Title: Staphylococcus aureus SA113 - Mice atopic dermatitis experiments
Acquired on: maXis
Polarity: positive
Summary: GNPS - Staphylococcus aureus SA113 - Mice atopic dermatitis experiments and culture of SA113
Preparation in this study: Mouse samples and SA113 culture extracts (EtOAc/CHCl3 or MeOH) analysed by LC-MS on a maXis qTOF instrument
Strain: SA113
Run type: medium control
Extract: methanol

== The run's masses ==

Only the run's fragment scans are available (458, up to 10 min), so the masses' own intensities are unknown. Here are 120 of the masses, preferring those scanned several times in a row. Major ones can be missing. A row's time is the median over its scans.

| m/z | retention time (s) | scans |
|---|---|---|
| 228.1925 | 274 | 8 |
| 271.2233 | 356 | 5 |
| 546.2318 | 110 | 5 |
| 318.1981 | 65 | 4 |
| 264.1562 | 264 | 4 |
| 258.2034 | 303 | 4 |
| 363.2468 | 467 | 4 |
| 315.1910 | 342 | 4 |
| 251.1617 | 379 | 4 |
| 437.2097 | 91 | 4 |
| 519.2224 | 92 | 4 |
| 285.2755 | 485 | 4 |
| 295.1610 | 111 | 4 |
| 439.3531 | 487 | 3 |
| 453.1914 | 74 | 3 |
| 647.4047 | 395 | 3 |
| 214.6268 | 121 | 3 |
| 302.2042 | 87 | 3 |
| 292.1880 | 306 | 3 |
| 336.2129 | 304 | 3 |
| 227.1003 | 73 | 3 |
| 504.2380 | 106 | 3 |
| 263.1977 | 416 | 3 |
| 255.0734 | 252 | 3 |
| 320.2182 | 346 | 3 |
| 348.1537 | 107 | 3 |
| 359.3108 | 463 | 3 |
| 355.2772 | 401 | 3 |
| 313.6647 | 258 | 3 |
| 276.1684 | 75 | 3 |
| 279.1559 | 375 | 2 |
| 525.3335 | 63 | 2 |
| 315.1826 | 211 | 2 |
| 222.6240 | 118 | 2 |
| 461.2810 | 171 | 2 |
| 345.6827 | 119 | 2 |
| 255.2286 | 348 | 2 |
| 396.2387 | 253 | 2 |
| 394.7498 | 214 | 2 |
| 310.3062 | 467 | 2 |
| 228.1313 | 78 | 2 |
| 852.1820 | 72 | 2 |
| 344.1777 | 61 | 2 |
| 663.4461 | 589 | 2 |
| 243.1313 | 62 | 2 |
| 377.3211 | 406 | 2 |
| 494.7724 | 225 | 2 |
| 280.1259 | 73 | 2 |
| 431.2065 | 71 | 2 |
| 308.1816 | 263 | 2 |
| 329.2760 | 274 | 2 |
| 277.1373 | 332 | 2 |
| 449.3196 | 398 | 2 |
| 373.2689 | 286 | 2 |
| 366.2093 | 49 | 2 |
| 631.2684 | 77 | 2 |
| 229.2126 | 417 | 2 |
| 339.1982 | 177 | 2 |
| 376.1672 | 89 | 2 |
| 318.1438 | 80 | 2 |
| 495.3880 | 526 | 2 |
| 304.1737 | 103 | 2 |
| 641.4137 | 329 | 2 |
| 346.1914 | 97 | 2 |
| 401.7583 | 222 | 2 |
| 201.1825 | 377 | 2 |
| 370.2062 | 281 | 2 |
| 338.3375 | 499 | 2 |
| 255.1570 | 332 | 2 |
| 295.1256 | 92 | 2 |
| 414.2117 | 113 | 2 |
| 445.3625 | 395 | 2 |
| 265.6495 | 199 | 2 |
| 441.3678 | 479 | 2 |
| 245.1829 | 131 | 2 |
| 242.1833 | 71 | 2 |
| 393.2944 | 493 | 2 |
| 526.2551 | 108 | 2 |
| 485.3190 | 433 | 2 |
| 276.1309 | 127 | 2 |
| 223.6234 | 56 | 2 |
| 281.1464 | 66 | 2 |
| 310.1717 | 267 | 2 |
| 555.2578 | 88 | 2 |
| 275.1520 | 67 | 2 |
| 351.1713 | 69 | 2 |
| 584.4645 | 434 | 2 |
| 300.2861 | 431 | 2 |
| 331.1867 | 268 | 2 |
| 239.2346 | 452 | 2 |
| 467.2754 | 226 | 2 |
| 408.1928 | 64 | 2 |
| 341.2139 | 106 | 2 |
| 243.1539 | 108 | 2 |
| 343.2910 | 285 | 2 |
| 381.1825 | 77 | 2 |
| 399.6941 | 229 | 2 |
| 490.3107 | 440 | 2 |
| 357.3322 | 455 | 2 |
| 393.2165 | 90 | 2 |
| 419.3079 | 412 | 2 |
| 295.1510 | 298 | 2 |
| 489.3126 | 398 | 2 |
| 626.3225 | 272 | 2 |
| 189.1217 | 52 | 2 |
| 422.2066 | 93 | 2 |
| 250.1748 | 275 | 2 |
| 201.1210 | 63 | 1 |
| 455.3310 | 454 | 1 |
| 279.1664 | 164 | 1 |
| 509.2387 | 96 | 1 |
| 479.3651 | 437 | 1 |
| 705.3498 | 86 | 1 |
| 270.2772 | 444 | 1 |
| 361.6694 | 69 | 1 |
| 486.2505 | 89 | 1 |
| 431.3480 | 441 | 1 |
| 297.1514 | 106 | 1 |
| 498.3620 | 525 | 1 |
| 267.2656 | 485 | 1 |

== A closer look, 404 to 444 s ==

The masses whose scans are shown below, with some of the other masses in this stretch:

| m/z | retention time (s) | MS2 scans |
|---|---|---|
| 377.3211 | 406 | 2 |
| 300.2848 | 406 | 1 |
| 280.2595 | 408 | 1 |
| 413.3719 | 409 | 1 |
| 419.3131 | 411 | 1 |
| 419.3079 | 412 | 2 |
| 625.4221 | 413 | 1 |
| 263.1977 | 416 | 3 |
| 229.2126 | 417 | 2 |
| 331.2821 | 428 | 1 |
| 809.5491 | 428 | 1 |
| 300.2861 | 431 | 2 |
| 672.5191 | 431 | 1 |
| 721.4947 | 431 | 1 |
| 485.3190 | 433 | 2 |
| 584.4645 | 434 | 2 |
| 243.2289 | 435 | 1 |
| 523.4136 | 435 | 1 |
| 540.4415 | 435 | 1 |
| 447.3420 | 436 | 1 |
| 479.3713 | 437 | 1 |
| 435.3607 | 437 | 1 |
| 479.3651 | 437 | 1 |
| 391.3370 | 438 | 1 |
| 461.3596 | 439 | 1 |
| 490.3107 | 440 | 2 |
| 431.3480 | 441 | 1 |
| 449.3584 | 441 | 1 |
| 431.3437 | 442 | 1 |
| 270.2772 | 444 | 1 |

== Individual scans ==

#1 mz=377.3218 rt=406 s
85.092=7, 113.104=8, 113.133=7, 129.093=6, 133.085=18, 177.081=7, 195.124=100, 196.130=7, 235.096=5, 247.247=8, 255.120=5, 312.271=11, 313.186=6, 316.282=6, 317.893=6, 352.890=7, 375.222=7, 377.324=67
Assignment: Likely formula C21H44O5 ([M+H]+, ion C21H45O5+). This scan alone may not settle the call.
Chance of each structure for C21H44O5 [M+H]+: 2-[2-[2-(2-tridecoxyethoxy)ethoxy]ethoxy]ethanol, CCCCCCCCCCCCCOCCOCCOCCOCCO (28%); 2-[2-[2-(2-tridecan-7-yloxyethoxy)ethoxy]ethoxy]ethanol, CCCCCCC(CCCCCC)OCCOCCOCCOCCO (4%); 2-[2-[2-(2-tridecan-6-yloxyethoxy)ethoxy]ethoxy]ethanol, CCCCCCCC(CCCCC)OCCOCCOCCOCCO (4%); 1-[2-[2-[2-(2-hexoxyethoxy)ethoxy]ethoxy]ethoxy]heptane, CCCCCCCOCCOCCOCCOCCOCCCCCC (3%); 2-[2-[2-(2-tridecan-5-yloxyethoxy)ethoxy]ethoxy]ethanol, CCCCCCCCC(CCCC)OCCOCCOCCOCCO (3%); not listed (58%)

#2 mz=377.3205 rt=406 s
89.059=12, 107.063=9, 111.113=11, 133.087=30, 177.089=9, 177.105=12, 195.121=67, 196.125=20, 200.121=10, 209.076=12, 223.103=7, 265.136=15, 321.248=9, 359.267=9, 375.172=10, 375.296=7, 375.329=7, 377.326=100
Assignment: Ion formula probably C21H45O5+. This scan alone may not settle the call.

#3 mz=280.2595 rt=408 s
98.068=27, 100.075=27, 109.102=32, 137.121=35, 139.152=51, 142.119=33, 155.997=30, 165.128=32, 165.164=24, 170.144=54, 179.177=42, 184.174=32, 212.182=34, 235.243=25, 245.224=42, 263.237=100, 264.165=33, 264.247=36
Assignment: Precursor loses NH3 to 263.237, H2O + NH3 to 245.224. No formula scored well. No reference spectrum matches.

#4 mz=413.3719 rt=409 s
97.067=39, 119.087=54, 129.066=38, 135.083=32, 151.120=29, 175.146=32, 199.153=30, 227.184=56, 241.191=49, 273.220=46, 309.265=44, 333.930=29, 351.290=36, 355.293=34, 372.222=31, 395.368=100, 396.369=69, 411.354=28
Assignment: Ion formula probably C29H49O+. This scan alone may not settle the call.

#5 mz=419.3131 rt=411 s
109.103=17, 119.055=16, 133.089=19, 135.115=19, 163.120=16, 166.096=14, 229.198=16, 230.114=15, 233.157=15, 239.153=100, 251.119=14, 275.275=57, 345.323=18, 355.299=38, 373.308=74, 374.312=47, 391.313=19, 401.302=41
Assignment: Precursor loses CH2O2 + H2O to 355.299. Ion formula probably C26H43O4+. Some main peaks are unassigned, so the spectrum may be mixed.

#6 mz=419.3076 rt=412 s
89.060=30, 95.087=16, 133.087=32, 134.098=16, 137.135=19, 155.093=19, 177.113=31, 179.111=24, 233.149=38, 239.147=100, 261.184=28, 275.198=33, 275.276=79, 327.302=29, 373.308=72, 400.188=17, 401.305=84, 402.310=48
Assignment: Precursor loses CH2O2 to 373.308. Small ions: 95.087 C7H11+, 89.060 C4H9O2+. No formula scored well. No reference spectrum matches.

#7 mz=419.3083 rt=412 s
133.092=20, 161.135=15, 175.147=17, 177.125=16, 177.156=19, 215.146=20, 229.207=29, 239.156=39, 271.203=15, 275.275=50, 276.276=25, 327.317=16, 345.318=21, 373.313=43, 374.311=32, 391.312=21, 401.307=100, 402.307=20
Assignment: Composition C26H43O4+; not identified further. This scan alone may not settle the call.

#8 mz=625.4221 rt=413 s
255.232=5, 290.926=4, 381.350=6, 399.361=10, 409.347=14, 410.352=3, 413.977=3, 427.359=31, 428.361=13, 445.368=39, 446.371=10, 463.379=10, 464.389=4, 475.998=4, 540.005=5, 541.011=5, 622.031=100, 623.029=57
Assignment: Precursor loses C6H10O5 to 463.379, C6H12O6 to 445.368. No formula scored well. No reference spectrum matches.

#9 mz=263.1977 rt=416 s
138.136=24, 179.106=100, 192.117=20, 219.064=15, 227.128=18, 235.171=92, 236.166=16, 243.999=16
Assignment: Tentative formulas, best first: C17H27O2+ 0.57. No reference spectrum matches.

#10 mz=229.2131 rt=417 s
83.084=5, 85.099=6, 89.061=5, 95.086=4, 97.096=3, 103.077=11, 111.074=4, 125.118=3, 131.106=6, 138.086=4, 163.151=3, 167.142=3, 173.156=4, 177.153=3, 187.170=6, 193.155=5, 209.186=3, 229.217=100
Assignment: Ion formula probably C14H29O2+.

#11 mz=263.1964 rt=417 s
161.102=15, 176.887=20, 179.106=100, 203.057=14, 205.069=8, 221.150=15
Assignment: Tentative formulas, best first: C17H27O2+ 0.12. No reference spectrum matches.

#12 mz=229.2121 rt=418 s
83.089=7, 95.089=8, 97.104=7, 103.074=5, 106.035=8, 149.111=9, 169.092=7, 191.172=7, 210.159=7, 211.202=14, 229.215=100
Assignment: Precursor loses H2O to 211.202. Ion formula probably C14H29O2+. This scan alone may not settle the call.

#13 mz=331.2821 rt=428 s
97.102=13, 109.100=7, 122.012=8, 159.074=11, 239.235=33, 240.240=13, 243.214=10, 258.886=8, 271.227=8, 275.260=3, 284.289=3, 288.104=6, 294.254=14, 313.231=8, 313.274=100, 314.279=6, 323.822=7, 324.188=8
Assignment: Precursor loses H2O to 313.274. Likely formula C19H38O4 ([M+H]+, ion C19H39O4+).

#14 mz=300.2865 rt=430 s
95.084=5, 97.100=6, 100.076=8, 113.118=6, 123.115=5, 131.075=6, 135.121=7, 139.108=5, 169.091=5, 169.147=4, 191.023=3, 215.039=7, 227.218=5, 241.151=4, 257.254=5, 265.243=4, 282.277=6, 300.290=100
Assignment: Precursor loses H2O to 282.277. Ion formula probably C18H38NO2+.

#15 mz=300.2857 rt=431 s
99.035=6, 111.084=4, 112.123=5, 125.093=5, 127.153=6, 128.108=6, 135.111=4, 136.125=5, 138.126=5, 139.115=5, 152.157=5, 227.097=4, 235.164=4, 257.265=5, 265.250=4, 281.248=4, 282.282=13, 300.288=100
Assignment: Precursor loses H2O + NH3 to 265.250. Ion formula probably C18H38NO2+. This scan alone may not settle the call.

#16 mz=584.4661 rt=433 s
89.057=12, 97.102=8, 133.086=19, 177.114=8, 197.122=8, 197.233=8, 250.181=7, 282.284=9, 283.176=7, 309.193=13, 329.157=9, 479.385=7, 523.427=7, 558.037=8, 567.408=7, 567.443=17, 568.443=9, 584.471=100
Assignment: Precursor loses NH3 to 567.443. Small ions: 97.102 C7H13+. No formula scored well. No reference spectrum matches.

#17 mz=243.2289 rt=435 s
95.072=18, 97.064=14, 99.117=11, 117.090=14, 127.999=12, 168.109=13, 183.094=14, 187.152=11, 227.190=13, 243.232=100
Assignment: Ion formula probably C15H31O2+. This scan alone may not settle the call.

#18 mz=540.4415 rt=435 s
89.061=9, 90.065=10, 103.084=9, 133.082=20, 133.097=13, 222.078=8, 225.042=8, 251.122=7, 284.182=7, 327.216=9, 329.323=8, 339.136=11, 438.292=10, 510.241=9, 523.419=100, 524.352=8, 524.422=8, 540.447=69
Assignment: Precursor loses NH3 to 523.419. Small ions: 89.061 C4H9O2+. No formula scored well. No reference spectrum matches.

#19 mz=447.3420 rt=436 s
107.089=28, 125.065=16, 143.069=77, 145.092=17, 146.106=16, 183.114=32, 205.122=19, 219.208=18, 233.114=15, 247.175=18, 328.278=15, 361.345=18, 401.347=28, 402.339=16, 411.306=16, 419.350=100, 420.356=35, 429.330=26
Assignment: Precursor loses CO to 419.350, C3H2O3 to 361.345. No formula scored well. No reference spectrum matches.

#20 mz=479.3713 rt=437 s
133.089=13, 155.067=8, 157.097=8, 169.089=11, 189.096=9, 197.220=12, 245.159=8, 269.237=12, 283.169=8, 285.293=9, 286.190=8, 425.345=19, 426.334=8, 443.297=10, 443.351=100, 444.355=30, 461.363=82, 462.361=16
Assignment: Precursor loses H2O to 461.363, 3 H2O to 425.345. Ion formula probably C29H51O5+.

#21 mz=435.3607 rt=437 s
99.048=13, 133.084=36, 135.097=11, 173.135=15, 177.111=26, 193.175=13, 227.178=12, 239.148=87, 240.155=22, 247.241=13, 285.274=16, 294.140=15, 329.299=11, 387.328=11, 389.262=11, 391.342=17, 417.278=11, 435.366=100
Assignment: Ion formula probably C24H51O6+. This scan alone may not settle the call.

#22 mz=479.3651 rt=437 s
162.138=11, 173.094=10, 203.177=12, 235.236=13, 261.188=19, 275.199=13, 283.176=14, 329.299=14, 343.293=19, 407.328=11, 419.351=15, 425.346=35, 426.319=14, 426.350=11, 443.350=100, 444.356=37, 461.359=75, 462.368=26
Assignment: Precursor loses H2O to 461.359, 2 H2O to 443.350, C2H4O2 to 419.351. Composition C29H51O5+; not identified further. This scan alone may not settle the call.

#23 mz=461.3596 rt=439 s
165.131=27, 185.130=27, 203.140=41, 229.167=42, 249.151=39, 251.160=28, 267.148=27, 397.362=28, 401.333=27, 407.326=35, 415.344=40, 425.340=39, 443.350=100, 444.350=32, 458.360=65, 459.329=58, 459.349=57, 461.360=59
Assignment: Precursor loses H2O to 443.350, 2 H2O to 425.340. Ion formula probably C29H49O4+. Some main peaks are unassigned, so the spectrum may be mixed.

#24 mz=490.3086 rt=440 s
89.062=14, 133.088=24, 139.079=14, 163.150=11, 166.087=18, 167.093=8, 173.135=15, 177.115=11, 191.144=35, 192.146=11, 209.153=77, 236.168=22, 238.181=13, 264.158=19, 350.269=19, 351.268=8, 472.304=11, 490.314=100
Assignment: Precursor loses H2O to 472.304. Small ions: 163.150 C12H19+, 89.062 C4H9O2+. No formula scored well. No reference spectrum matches.

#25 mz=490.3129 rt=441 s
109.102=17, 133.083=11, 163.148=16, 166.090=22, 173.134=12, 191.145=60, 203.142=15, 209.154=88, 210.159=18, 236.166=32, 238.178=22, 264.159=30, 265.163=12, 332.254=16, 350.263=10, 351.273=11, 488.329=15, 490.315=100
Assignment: Ion formula probably C28H44NO6+.

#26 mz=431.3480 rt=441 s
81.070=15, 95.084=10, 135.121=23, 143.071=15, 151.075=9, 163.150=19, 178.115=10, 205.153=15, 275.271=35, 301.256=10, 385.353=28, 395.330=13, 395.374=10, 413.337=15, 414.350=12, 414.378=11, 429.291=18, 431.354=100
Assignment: Precursor loses 2 H2O to 395.330. Ion formula probably C28H47O3+.

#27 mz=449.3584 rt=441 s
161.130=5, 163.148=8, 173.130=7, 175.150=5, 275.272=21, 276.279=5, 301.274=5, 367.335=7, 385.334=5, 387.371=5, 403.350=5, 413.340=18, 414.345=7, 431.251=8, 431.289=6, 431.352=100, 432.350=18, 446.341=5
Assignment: Precursor loses H2O to 431.352, 2 H2O to 413.340. Ion formula probably C28H49O4+.
Chance of each structure for C28H48O4 [M+H]+: Typhasterol, CC(C)C(C)C(O)C(O)C(C)C1CCC2C3CC(=O)C4CC(O)CCC4(C)C3CCC12C (25%); CC(C)CCCC(C)C1CCC2C(CC(=O)O)C(C3(C)CCC(O)CC3=O)CCC2(C)C1 (11%); CC(C)C(C)CCC(C)C1CCC2C3C(CCC12C)C1(C)CCC(O)CC1(O)C3C(=O)O (3%); not listed (61%)

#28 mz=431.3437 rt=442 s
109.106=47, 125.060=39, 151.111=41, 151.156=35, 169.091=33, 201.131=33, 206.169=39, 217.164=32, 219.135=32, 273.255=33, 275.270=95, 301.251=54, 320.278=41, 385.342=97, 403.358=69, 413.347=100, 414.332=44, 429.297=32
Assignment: Precursor loses CH2O2 to 385.342. No formula scored well. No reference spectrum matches.

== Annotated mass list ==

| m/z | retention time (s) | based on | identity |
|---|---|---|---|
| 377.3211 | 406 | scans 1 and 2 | probably C21H44O5 [M+H]+ |
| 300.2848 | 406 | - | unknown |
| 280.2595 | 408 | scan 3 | unknown |
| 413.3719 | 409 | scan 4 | tentatively C29H49O+ |
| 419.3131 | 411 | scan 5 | tentatively C26H43O4+ (the spectrum may be mixed) |
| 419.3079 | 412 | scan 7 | probably C26H43O4+ |
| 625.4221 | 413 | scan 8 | unknown |
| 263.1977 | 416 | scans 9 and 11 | unknown |
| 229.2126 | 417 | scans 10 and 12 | tentatively C14H29O2+ |
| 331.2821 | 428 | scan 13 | probably C19H38O4 [M+H]+ |
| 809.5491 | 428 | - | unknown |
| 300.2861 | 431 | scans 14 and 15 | tentatively C18H38NO2+ |
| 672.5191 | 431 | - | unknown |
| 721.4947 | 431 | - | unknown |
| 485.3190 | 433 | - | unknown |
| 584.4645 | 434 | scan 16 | unknown |
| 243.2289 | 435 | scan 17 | tentatively C15H31O2+ |
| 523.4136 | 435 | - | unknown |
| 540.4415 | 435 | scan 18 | unknown |
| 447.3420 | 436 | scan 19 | unknown |
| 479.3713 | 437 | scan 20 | tentatively C29H51O5+ |
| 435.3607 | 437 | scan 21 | tentatively C24H51O6+ |
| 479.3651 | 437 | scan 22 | probably C29H51O5+ |
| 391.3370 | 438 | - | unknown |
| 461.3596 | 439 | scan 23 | tentatively C29H49O4+ (the spectrum may be mixed) |
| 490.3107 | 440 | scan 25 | tentatively C28H44NO6+ |
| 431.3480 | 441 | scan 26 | tentatively C28H47O3+ |
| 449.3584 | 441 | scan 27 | tentatively C28H49O4+ |
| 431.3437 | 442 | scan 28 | unknown |
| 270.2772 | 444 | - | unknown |